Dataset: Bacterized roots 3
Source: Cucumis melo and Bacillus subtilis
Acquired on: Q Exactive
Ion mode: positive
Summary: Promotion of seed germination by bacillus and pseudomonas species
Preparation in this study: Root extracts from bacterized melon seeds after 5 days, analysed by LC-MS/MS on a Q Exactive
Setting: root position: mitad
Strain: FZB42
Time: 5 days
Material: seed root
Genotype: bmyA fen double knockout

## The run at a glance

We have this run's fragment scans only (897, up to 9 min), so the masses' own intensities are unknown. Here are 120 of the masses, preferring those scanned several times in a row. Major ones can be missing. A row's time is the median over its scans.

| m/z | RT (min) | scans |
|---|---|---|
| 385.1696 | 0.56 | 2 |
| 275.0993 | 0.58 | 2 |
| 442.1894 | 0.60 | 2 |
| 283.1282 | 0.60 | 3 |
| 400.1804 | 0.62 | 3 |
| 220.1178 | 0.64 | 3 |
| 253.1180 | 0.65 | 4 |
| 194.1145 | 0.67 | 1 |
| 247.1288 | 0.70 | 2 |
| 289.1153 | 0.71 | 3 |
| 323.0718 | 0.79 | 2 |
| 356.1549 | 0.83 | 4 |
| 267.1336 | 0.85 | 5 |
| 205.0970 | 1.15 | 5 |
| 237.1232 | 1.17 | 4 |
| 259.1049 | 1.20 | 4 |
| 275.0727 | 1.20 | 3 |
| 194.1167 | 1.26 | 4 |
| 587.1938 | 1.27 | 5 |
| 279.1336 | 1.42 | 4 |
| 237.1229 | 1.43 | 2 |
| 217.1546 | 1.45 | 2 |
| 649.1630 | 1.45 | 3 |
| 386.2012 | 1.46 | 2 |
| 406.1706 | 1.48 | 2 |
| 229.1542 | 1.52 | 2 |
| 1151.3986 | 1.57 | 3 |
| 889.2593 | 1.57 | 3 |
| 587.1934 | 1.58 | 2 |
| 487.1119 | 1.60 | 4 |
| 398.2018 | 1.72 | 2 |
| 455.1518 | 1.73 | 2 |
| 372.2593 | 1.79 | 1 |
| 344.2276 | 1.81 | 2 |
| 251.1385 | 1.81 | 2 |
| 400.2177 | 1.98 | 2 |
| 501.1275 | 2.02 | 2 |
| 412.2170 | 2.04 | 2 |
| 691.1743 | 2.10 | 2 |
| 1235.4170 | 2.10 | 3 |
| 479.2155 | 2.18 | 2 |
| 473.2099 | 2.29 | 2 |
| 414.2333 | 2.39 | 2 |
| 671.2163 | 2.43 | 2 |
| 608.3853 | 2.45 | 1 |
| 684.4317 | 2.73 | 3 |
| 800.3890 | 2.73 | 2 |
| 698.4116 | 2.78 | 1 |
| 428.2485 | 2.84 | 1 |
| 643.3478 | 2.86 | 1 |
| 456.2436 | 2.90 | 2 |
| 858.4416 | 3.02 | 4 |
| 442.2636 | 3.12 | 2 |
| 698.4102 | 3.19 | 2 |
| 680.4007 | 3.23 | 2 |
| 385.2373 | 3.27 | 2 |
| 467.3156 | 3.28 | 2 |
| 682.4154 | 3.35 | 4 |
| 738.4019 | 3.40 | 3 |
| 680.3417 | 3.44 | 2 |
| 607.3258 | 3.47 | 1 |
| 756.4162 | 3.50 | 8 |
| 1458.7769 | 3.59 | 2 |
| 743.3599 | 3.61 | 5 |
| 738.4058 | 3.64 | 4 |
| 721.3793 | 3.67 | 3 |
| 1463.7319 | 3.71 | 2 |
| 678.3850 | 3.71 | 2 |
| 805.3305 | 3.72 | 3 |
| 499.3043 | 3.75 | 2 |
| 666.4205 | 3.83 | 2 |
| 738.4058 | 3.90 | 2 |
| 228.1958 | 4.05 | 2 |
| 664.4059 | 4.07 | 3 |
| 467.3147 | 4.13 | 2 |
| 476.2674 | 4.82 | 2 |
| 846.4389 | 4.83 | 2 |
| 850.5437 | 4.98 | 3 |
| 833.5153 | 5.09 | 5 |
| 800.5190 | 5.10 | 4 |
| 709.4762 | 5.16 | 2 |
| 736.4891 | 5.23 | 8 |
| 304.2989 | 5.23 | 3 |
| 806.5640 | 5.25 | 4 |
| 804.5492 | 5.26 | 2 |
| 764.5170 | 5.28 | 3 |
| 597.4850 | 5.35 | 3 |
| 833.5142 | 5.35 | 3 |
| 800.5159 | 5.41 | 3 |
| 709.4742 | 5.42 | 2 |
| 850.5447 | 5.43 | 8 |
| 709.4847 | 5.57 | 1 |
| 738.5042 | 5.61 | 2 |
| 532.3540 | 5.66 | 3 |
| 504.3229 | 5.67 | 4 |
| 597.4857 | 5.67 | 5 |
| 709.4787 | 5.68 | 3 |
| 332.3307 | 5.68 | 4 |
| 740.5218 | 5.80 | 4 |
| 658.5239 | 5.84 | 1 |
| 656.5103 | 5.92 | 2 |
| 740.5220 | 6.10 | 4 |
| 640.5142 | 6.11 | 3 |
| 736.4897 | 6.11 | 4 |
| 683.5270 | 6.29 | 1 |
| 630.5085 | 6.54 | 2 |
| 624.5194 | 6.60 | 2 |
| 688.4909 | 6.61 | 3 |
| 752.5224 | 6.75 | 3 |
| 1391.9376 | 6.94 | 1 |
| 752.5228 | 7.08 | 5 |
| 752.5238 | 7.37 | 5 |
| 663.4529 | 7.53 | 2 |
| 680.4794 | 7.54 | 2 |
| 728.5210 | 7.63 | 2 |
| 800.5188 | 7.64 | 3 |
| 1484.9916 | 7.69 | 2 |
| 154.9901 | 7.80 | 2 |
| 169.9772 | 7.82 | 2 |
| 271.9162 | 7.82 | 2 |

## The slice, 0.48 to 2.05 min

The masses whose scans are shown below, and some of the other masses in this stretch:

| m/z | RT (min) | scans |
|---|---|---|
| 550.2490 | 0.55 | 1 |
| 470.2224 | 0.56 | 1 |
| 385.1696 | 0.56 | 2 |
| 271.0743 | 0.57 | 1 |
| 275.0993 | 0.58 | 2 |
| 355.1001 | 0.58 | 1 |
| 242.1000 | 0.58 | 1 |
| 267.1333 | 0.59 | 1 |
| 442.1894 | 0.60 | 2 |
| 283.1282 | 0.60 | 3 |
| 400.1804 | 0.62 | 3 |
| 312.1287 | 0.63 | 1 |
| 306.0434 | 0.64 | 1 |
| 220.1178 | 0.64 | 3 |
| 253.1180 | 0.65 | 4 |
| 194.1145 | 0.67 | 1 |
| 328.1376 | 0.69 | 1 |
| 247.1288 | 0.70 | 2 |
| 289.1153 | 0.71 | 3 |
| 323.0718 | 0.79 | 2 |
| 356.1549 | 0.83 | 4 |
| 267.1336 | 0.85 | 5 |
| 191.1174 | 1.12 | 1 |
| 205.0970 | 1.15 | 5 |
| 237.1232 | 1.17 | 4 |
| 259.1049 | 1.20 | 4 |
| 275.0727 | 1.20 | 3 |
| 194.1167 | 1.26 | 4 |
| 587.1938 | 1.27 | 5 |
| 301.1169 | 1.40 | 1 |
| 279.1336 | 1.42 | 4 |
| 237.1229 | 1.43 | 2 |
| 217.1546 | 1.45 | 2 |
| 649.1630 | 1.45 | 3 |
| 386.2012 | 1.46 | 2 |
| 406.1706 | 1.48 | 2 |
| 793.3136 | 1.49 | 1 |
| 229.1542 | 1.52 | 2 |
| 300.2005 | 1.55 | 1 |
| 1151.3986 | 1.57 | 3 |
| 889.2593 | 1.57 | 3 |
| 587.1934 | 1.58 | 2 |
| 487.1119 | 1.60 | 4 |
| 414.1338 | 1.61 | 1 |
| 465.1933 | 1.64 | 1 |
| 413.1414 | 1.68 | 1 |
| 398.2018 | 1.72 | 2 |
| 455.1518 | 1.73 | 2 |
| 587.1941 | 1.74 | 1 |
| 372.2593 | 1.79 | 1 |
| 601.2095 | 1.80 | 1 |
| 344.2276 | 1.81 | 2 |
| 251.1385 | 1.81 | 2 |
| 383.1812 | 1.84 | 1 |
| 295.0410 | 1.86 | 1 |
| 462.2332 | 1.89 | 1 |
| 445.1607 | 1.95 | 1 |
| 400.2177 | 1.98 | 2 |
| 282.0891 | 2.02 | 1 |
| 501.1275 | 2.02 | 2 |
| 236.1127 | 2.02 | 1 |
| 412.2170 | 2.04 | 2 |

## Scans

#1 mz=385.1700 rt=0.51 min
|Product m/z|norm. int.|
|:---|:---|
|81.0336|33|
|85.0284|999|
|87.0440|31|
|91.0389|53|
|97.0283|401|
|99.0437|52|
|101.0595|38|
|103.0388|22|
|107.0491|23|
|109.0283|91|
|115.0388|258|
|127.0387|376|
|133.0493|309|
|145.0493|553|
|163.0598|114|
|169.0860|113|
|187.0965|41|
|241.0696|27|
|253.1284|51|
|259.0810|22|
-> C15H29O11+; most likely C15H28O11 as [M+H]+. No structure assigned. Confidence 0.73.
Peaks: m/z 85.0284 C4H5O2+ | m/z 91.0389 C3H7O3+ | m/z 97.0283 C5H5O2+ | m/z 99.0437 C5H7O2+ | m/z 109.0283 C6H5O2+ | m/z 115.0388 C5H7O3+ | m/z 127.0387 C6H7O3+ | m/z 133.0493 C5H9O4+ | m/z 145.0493 C6H9O4+ | m/z 163.0598 C6H11O5+ | m/z 169.0860 C9H13O3+ | m/z 187.0965 C9H15O4+ | m/z 253.1284 C10H21O7+

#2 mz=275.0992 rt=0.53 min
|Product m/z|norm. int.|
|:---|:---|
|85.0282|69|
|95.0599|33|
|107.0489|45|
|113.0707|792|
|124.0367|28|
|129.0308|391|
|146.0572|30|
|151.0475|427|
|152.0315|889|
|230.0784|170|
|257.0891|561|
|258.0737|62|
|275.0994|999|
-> Tentative composition C12H16N2NaO4+. Confidence 0.54.
Peaks: m/z 85.0282 C4H5O2+ | m/z 107.0489 C7H7O+ | m/z 113.0707 C5H9N2O+ | m/z 129.0308 C7H6NaO+ | m/z 151.0475 C5H8N2NaO2+ | m/z 152.0315 C5H7NNaO3+ | m/z 230.0784 C11H13NNaO3+ (loss of CH3NO) | m/z 257.0891 C12H14N2NaO3+ (loss of H2O) | m/z 258.0737 C12H13NNaO4+ (loss of NH3) | m/z 275.0994 C12H16N2NaO4+ (precursor)
Chance of each structure for C12H16N2O4 [M+Na]+: 0.21 NC(CCC(=O)NCc1ccccc1O)C(=O)O | 0.10 NC(CCC(=O)NCc1ccc(O)cc1)C(=O)O | 0.69 none of these

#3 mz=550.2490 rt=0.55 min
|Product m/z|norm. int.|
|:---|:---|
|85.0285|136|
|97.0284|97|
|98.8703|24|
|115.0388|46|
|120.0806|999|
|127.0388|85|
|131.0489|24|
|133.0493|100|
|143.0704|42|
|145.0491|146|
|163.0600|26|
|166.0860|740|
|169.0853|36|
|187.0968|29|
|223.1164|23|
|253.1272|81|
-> Tentative formulas, best first: C24H40NO13+ 0.86. The first would be C24H36O13 as [M+NH4]+. Assuming C24H40NO13+: fragments: 253.1272 C10H21O7+, 166.0860 C9H12NO2+, 145.0491 C6H9O4+, 143.0704 C7H11O3+, 133.0493 C5H9O4+, 127.0388 C6H7O3+, 115.0388 C5H7O3+, 97.0284 C5H5O2+, 85.0285 C4H5O2+.

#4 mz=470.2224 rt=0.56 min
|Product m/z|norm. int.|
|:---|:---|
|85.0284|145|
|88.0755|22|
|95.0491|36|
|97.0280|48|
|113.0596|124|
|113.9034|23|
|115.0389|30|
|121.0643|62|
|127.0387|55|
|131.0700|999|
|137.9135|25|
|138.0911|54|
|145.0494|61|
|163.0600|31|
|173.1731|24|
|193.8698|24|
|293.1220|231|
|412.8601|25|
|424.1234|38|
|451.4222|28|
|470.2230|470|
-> C19H36NO12+; most likely C19H32O12 as [M+NH4]+. No structure assigned. Confidence 0.72.
Peaks: m/z 85.0284 C4H5O2+ | m/z 97.0280 C5H5O2+ | m/z 113.0596 C6H9O2+ | m/z 121.0643 C8H9O+ | m/z 127.0387 C6H7O3+ | m/z 131.0700 C6H11O3+ | m/z 145.0494 C6H9O4+ | m/z 293.1220 C12H21O8+ | m/z 470.2230 C19H36NO12+ (precursor)

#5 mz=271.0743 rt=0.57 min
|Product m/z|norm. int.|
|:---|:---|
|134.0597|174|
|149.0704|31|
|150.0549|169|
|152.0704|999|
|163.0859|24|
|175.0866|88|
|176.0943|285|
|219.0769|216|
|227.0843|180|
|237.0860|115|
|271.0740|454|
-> [M+H]+ of C11H14N2O4S; best candidate, uncertain: Cc1ncc(CO)c(C2NC(C(=O)O)CS2)c1O. Confidence 0.55. Class: Carboxylic acids and derivatives.
Peaks: m/z 134.0597 C8H8NO+ | m/z 150.0549 C8H8NO2+ | m/z 152.0704 C8H10NO2+ | m/z 175.0866 C10H11N2O+ (loss of CH4O3S) | m/z 176.0943 C10H12N2O+• | m/z 219.0769 C11H11N2O3+ | m/z 227.0843 C10H15N2O2S+ (loss of CO2) | m/z 237.0860 C11H13N2O4+ (loss of H2S) | m/z 271.0740 C11H15N2O4S+ (precursor)
Chance of each structure for C11H14N2O4S [M+H]+: 0.55 Cc1ncc(CO)c(C2NC(C(=O)O)CS2)c1O | 0.07 Cc1ncc(CO)c(C=NC(CS)C(=O)O)c1O (in silico) | 0.38 none of these

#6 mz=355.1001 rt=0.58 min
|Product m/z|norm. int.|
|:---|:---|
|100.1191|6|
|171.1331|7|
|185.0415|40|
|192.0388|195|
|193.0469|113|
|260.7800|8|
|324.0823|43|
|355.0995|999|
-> [M+Na]+ of C14H20O9; a weak lead is Leonuriside A, COc1cc(O)cc(OC)c1OC1OC(CO)C(O)C(O)C1O or something close to it. Confidence 0.52. Class: Organooxygen compounds.
Peaks: m/z 185.0415 C6H10NaO5+ | m/z 192.0388 C8H9NaO4+• | m/z 193.0469 C8H10NaO4+ | m/z 324.0823 C13H17NaO8+• | m/z 355.0995 C14H20NaO9+ (precursor)
Chance of each structure for C14H20O9 [M+Na]+: 0.32 Leonuriside A, COc1cc(O)cc(OC)c1OC1OC(CO)C(O)C(O)C1O | 0.16 Koaburaside, COc1cc(OC2OC(CO)C(O)C(O)C2O)cc(OC)c1O | 0.52 none of these

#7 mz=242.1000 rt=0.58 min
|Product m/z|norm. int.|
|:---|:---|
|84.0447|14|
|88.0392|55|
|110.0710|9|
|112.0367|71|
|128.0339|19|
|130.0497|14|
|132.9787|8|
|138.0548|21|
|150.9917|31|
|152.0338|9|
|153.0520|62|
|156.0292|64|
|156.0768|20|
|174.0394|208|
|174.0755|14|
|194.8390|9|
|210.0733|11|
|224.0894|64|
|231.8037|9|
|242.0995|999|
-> Ion formula C9H17NNaO5+; adduct and structure open.

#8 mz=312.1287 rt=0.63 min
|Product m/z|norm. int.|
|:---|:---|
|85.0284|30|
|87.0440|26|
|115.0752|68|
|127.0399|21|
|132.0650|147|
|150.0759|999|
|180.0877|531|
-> Tentative formulas, best first: C12H26NO4S2+ 0.08. Neutral losses: C5H8O4 to 180.0877, C6H10O5 to 150.0759, C6H12O6 to 132.0650. Small ions: 132.0650 C5H10NO3+.

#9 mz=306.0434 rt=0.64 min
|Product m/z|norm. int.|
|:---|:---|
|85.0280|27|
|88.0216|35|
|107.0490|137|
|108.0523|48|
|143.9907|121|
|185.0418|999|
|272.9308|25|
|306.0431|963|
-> [M+Na]+ of C9H17NO5S2, probably CN(C)C(=S)SC1OC(CO)C(O)C(O)C1O. Confidence 0.74.
Peaks: m/z 107.0490 C7H7O+ | m/z 143.9907 C3H7NNaS2+ | m/z 306.0431 C9H17NNaO5S2+ (precursor)
Chance of each structure for C9H17NO5S2 [M+Na]+: 0.74 CN(C)C(=S)SC1OC(CO)C(O)C(O)C1O | 0.26 none of these

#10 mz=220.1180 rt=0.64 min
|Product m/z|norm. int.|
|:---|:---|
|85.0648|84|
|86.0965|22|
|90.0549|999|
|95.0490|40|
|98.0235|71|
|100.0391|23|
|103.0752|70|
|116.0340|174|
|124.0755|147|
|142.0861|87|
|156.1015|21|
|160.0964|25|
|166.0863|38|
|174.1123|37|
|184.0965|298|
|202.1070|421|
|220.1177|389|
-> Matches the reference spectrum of pantothenic acid. Formula C9H17NO5, ion [M+H]+, structure CC(C)(CO)C(O)C(=O)NCCC(=O)O. Belongs to Organic oxygen compounds / Organooxygen compounds.
Peaks: m/z 85.0648 C5H9O+ | m/z 86.0965 C5H12N+ | m/z 90.0549 C3H8NO2+ | m/z 95.0490 C6H7O+ | m/z 98.0235 C4H4NO2+ | m/z 100.0391 C4H6NO2+ | m/z 103.0752 C5H11O2+ (piece *C(O)C(C)(C)CO) | m/z 116.0340 C4H6NO3+ (piece *C(=O)NCCC(=O)O) | m/z 124.0755 C7H10NO+ | m/z 142.0861 C7H12NO2+ (loss of C2H6O3) | m/z 156.1015 C8H14NO2+ (loss of CH2O2 + H2O) | m/z 160.0964 C7H14NO3+ (piece *CNC(=O)C(O)C(C)(C)CO) | m/z 166.0863 C9H12NO2+ (loss of 3 H2O) | m/z 174.1123 C8H16NO3+ (loss of CH2O2) | m/z 184.0965 C9H14NO3+ (loss of 2 H2O) | m/z 202.1070 C9H16NO4+ (loss of H2O) | m/z 220.1177 C9H18NO5+ (precursor)

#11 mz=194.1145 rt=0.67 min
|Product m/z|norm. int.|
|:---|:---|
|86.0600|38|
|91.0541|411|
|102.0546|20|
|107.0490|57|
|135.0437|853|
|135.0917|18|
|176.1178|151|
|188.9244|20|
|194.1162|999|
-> Tentative composition C11H16NO2+. Confidence 0.85.
Peaks: m/z 86.0600 C4H8NO+ | m/z 91.0541 C7H7+ | m/z 107.0490 C7H7O+ (loss of C4H9NO) | m/z 135.0437 C8H7O2+ (loss of C3H9N) | m/z 194.1162 C11H16NO2+ (precursor)

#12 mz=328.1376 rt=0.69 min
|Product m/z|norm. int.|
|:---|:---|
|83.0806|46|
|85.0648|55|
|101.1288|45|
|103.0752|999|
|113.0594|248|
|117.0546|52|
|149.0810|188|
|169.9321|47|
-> Tentative formulas, best first: C15H22NO7+ 0.46. Small ions: 117.0546 C5H9O3+, 85.0648 C5H9O+.

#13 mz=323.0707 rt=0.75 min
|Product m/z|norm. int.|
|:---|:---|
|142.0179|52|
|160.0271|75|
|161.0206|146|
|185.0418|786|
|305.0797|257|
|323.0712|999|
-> Tentative composition C9H20N2NaO5S2+. This ion alone may not settle the call. Confidence 0.60.

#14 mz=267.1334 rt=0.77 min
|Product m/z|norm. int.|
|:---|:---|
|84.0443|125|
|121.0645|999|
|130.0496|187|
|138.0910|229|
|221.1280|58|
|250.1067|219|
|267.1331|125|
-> [M+H]+ of C13H18N2O4, probably gamma-glutamyltyramine, NC(CCC(=O)NCCc1ccc(O)cc1)C(=O)O. Confidence 0.72. Class: Carboxylic acids and derivatives.
Peaks: m/z 84.0443 C4H6NO+ | m/z 121.0645 C8H9O+ (piece *CCc1ccc(O)cc1) | m/z 130.0496 C5H8NO3+ (piece *C(=O)CCC(N)C(=O)O) | m/z 138.0910 C8H12NO+ (piece *NCCc1ccc(O)cc1) | m/z 221.1280 C12H17N2O2+ (loss of CH2O2) | m/z 250.1067 C13H16NO4+ (loss of NH3) | m/z 267.1331 C13H19N2O4+ (precursor)
Chance of each structure for C13H18N2O4 [M+H]+: 0.72 gamma-glutamyltyramine, NC(CCC(=O)NCCc1ccc(O)cc1)C(=O)O | 0.03 NC(=O)CCC(NCCc1ccc(O)cc1)C(=O)O | 0.25 none of these

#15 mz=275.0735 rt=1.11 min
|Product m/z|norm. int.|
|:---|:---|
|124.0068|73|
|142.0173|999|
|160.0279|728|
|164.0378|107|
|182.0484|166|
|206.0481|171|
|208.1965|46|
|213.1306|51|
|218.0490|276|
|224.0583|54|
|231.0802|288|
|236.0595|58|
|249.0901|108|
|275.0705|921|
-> Reads as calcium adduct ion (CaC15H13N3+). Confidence 0.51.

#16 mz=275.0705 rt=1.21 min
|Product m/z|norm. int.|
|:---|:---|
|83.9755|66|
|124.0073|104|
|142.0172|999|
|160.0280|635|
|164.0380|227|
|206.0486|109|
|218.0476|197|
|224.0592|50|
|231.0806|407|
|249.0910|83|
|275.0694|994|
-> Reads as calcium adduct ion (CaC12H15N2O3+). Confidence 0.83.

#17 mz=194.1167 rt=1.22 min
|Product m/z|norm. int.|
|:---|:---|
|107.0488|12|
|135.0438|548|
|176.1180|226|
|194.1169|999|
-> Tentative composition C11H16NO2+. Confidence 0.61.
Peaks: m/z 135.0438 C8H7O2+ (loss of C3H9N) | m/z 194.1169 C11H16NO2+ (precursor)

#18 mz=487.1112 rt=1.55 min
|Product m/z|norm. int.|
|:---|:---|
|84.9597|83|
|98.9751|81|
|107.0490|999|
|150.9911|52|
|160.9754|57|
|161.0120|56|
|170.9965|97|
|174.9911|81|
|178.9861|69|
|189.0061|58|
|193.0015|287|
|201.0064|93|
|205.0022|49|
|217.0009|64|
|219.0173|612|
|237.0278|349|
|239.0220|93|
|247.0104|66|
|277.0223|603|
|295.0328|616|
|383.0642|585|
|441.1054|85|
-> Tentative formulas, best first: C18H23N4O10S+ 0.11; C20H24ClN2O10+ 0.10.

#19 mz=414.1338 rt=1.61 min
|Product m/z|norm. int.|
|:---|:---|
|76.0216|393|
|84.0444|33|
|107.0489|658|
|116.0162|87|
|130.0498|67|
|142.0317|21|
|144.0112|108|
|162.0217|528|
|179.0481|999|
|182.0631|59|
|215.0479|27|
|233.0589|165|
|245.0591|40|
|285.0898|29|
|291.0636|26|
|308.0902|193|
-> [M+H]+ of C17H23N3O7S; a weak lead is S-(4-Hydroxybenzyl)glutathione, NC(CCC(=O)NC(CSCc1ccc(O)cc1)C(=O)NCC(=O)O)C(=O)O or something close to it. Confidence 0.65. Class: Carboxylic acids and derivatives.
Peaks: m/z 76.0216 C2H6NS+ | m/z 107.0489 C7H7O+ | m/z 116.0162 C4H6NOS+ | m/z 130.0498 C5H8NO3+ | m/z 144.0112 C5H6NO2S+ | m/z 162.0217 C5H8NO3S+ | m/z 182.0631 C9H12NOS+ | m/z 308.0902 C10H18N3O6S+
Chance of each structure for C17H23N3O7S [M+H]+: 0.17 S-(4-Hydroxybenzyl)glutathione, NC(CCC(=O)NC(CSCc1ccc(O)cc1)C(=O)NCC(=O)O)C(=O)O | 0.03 NC(CCC(=O)NC(CSCc1ccccc1O)C(=O)NCC(=O)O)C(=O)O | 0.80 none of these

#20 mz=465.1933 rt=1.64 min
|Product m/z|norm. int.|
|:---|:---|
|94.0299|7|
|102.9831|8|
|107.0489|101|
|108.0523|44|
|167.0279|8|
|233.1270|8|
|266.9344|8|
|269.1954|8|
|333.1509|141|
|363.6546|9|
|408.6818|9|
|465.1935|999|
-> C18H34NaO12+; most likely C18H34O12 as [M+Na]+. No structure assigned. This ion alone may not settle the call. Confidence 0.89.
Peaks: m/z 107.0489 C7H7O+ | m/z 333.1509 C13H26NaO8+ | m/z 465.1935 C18H34NaO12+ (precursor)

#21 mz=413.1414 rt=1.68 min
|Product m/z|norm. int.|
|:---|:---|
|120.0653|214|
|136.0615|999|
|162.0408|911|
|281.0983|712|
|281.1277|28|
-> [M+H]+ of C15H20N6O8, probably N6-Threonylcarbamoyladenosine, CC(O)C(NC(=O)Nc1ncnc2c1ncn2C1OC(CO)C(O)C1O)C(=O)O. Confidence 0.76. Class: Purine nucleosides.
Peaks: m/z 120.0653 C4H10NO3+ (piece *NC(C(=O)O)C(C)O) | m/z 136.0615 C5H6N5+ protonated adenine | m/z 162.0408 C6H4N5O+ | m/z 281.0983 C10H13N6O4+ (piece *n1cnc2c(NC(=O)NC(C(=O)O)C(C)O)ncnc21)
Chance of each structure for C15H20N6O8 [M+H]+: 0.76 N6-Threonylcarbamoyladenosine, CC(O)C(NC(=O)Nc1ncnc2c1ncn2C1OC(CO)C(O)C1O)C(=O)O | 0.24 none of these

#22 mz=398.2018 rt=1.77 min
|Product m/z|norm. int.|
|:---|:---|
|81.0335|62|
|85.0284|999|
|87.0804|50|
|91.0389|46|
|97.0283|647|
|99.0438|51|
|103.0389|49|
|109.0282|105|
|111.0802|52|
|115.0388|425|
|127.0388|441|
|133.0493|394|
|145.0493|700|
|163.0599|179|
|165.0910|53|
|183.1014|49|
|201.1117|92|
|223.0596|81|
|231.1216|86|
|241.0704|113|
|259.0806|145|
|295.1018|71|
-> [M+NH4]+ of C16H28O10; a weak lead is C=C(C)CCOC1OC(COC2OCC(O)C(O)C2O)C(O)C(O)C1O or something close to it. Confidence 0.52. Class: Fatty Acyls.
Peaks: m/z 81.0335 C5H5O+ | m/z 85.0284 C4H5O2+ | m/z 87.0804 C5H11O+ | m/z 91.0389 C3H7O3+ | m/z 97.0283 C5H5O2+ | m/z 99.0438 C5H7O2+ | m/z 103.0389 C4H7O3+ | m/z 109.0282 C6H5O2+ | m/z 111.0802 C7H11O+ | m/z 115.0388 C5H7O3+ | m/z 127.0388 C6H7O3+ | m/z 133.0493 C5H9O4+ | m/z 145.0493 C6H9O4+ | m/z 163.0599 C6H11O5+ | m/z 165.0910 C10H13O2+ | m/z 183.1014 C10H15O3+ | m/z 201.1117 C10H17O4+ | m/z 231.1216 C11H19O5+ | m/z 295.1018 C11H19O9+
Chance of each structure for C16H28O10 [M+NH4]+: 0.08 C=C(C)CCOC1OC(COC2OCC(O)C(O)C2O)C(O)C(O)C1O | 0.05 C=C(C)CCOC1OC(COC2OC(CO)C(O)C2O)C(O)C(O)C1O | 0.05 CCC=CCOC1OC(COC2OCC(O)C(O)C2O)C(O)C(O)C1O | 0.82 none of these

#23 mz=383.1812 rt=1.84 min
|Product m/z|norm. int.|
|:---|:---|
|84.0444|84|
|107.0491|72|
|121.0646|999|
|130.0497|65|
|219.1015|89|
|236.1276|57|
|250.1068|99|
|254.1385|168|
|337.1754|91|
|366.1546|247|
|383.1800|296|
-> C18H27N2O7+; most likely C18H26N2O7 as [M+H]+. No structure assigned. Confidence 0.87. Class: Carboxylic acids and derivatives.
Peaks: m/z 84.0444 C4H6NO+ | m/z 107.0491 C7H7O+ | m/z 121.0646 C8H9O+ | m/z 130.0497 C5H8NO3+ | m/z 219.1015 C13H15O3+ | m/z 236.1276 C13H18NO3+ | m/z 250.1068 C13H16NO4+ | m/z 254.1385 C13H20NO4+ | m/z 337.1754 C17H25N2O5+ (loss of CH2O2) | m/z 366.1546 C18H24NO7+ (loss of NH3) | m/z 383.1800 C18H27N2O7+ (precursor)

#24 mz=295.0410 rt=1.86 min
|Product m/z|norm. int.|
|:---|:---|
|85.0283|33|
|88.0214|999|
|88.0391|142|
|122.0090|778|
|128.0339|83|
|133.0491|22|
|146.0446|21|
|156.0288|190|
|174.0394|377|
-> Tentative composition C9H15N2O5S2+. This ion alone may not settle the call. Confidence 0.70.
Peaks: m/z 88.0214 C3H6NS+ | m/z 88.0391 C3H6NO2+ | m/z 128.0339 C5H6NO3+ | m/z 156.0288 C6H6NO4+

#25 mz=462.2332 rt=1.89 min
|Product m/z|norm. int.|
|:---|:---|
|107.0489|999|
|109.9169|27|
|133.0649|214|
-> Tentative composition C21H36NO10+. This scan alone may not settle the call. Confidence 0.84.
Peaks: m/z 107.0489 C7H7O+ | m/z 133.0649 C9H9O+

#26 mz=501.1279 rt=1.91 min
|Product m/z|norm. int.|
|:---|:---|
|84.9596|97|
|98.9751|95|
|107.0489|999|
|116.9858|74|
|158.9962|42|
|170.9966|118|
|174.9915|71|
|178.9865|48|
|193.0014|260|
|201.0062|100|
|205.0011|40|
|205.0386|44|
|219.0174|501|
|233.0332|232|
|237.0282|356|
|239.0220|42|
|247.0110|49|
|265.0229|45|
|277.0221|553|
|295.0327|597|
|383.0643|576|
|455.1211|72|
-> Reads as metal adduct ion. Confidence 0.53.

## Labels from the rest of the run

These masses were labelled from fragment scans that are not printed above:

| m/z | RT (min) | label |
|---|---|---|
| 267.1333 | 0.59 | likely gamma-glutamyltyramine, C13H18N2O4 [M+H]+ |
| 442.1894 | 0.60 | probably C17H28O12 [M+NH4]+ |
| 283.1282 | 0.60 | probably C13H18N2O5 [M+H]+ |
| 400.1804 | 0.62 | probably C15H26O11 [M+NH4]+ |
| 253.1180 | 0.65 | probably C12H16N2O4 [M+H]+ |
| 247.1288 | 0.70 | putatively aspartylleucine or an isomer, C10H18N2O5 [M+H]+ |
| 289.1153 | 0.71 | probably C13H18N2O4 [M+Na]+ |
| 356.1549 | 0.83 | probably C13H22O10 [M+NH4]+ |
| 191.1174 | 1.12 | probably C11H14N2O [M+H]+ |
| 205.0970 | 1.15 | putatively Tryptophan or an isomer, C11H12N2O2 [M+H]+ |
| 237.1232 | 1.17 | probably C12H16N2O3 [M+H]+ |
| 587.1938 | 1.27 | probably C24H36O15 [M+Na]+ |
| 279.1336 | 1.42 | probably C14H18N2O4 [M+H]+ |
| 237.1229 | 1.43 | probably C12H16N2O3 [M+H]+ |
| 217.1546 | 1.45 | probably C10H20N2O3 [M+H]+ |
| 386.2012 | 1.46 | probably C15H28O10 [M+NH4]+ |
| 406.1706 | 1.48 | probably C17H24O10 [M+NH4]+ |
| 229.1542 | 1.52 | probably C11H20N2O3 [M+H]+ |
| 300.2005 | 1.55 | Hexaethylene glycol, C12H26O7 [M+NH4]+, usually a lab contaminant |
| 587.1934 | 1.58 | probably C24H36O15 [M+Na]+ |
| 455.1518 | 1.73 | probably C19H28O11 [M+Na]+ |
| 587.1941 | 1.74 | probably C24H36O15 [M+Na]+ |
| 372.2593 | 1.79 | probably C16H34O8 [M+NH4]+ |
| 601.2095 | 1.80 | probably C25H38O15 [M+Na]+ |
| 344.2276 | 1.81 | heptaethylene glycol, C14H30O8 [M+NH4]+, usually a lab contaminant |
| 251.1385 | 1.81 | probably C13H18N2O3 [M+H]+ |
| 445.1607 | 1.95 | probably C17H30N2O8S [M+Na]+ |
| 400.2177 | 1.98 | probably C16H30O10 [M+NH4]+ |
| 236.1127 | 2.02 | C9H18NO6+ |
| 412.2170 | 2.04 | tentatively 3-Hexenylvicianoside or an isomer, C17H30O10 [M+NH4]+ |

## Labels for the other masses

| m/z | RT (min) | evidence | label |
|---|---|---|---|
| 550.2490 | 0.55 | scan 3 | no label |
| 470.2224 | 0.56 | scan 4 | probably C19H32O12 [M+NH4]+ |
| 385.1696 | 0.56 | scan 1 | probably C15H28O11 [M+H]+ |
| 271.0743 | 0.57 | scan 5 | tentatively Cc1ncc(CO)c(C2NC(C(=O)O)CS2)c1O, C11H14N2O4S [M+H]+ |
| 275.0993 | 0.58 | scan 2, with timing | probably [M+Na]+ of the molecule that gives 253.1180 (C12H16N2O4) |
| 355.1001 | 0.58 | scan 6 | tentatively Leonuriside A or an isomer, C14H20O9 [M+Na]+ |
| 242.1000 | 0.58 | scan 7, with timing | probably [M+Na]+ of the molecule that gives 220.1178 (putatively pantothenic acid) |
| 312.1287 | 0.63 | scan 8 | no label |
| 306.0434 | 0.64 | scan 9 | likely CN(C)C(=S)SC1OC(CO)C(O)C(O)C1O, C9H17NO5S2 [M+Na]+ |
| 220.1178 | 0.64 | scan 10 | putatively pantothenic acid, C9H17NO5 [M+H]+ |
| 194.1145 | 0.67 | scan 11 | tentatively C11H16NO2+ |
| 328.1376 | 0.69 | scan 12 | no label |
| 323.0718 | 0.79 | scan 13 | tentatively C9H20N2NaO5S2+ |
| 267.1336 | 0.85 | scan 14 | likely gamma-glutamyltyramine, C13H18N2O4 [M+H]+ |
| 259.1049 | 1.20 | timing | probably [M+Na]+ of the molecule that gives 237.1232 (C12H16N2O3) |
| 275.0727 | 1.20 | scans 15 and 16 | probably a calcium adduct ion |
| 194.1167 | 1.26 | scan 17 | tentatively C11H16NO2+ |
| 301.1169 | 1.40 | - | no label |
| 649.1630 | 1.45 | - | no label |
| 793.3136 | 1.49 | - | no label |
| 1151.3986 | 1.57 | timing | probably [2M+Na]+ of the molecule that gives 587.1934 (C24H36O15) |
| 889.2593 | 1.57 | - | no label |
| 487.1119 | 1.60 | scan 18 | no label |
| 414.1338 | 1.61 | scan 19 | tentatively S-(4-Hydroxybenzyl)glutathione or an isomer, C17H23N3O7S [M+H]+ |
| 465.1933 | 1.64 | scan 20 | probably C18H34O12 [M+Na]+ |
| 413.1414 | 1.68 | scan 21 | likely N6-Threonylcarbamoyladenosine, C15H20N6O8 [M+H]+ |
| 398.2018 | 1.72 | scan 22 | tentatively C=C(C)CCOC1OC(COC2OCC(O)C(O)C2O)C(O)C(O)C1O or an isomer, C16H28O10 [M+NH4]+ |
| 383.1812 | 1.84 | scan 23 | probably C18H26N2O7 [M+H]+ |
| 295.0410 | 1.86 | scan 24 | tentatively C9H15N2O5S2+ |
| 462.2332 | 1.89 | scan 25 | tentatively C21H36NO10+ |
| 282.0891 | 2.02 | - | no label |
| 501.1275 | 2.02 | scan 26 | probably a metal adduct ion |

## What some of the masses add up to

- At 0.64 min, 2 masses probably come from one molecule, putatively pantothenic acid (C9H17NO5): 220.1178 [M+H]+ and 242.1000 [M+Na]+.
- At 0.65 min, 2 masses probably come from one molecule, C12H16N2O4: 253.1180 [M+H]+ and 275.0993 [M+Na]+.
- At 1.17 min, 2 masses probably come from one molecule, C12H16N2O3: 237.1232 [M+H]+ and 259.1049 [M+Na]+.
- At 1.58 min, 2 masses probably come from one molecule, C24H36O15: 587.1934 [M+Na]+ and 1151.3986 [2M+Na]+.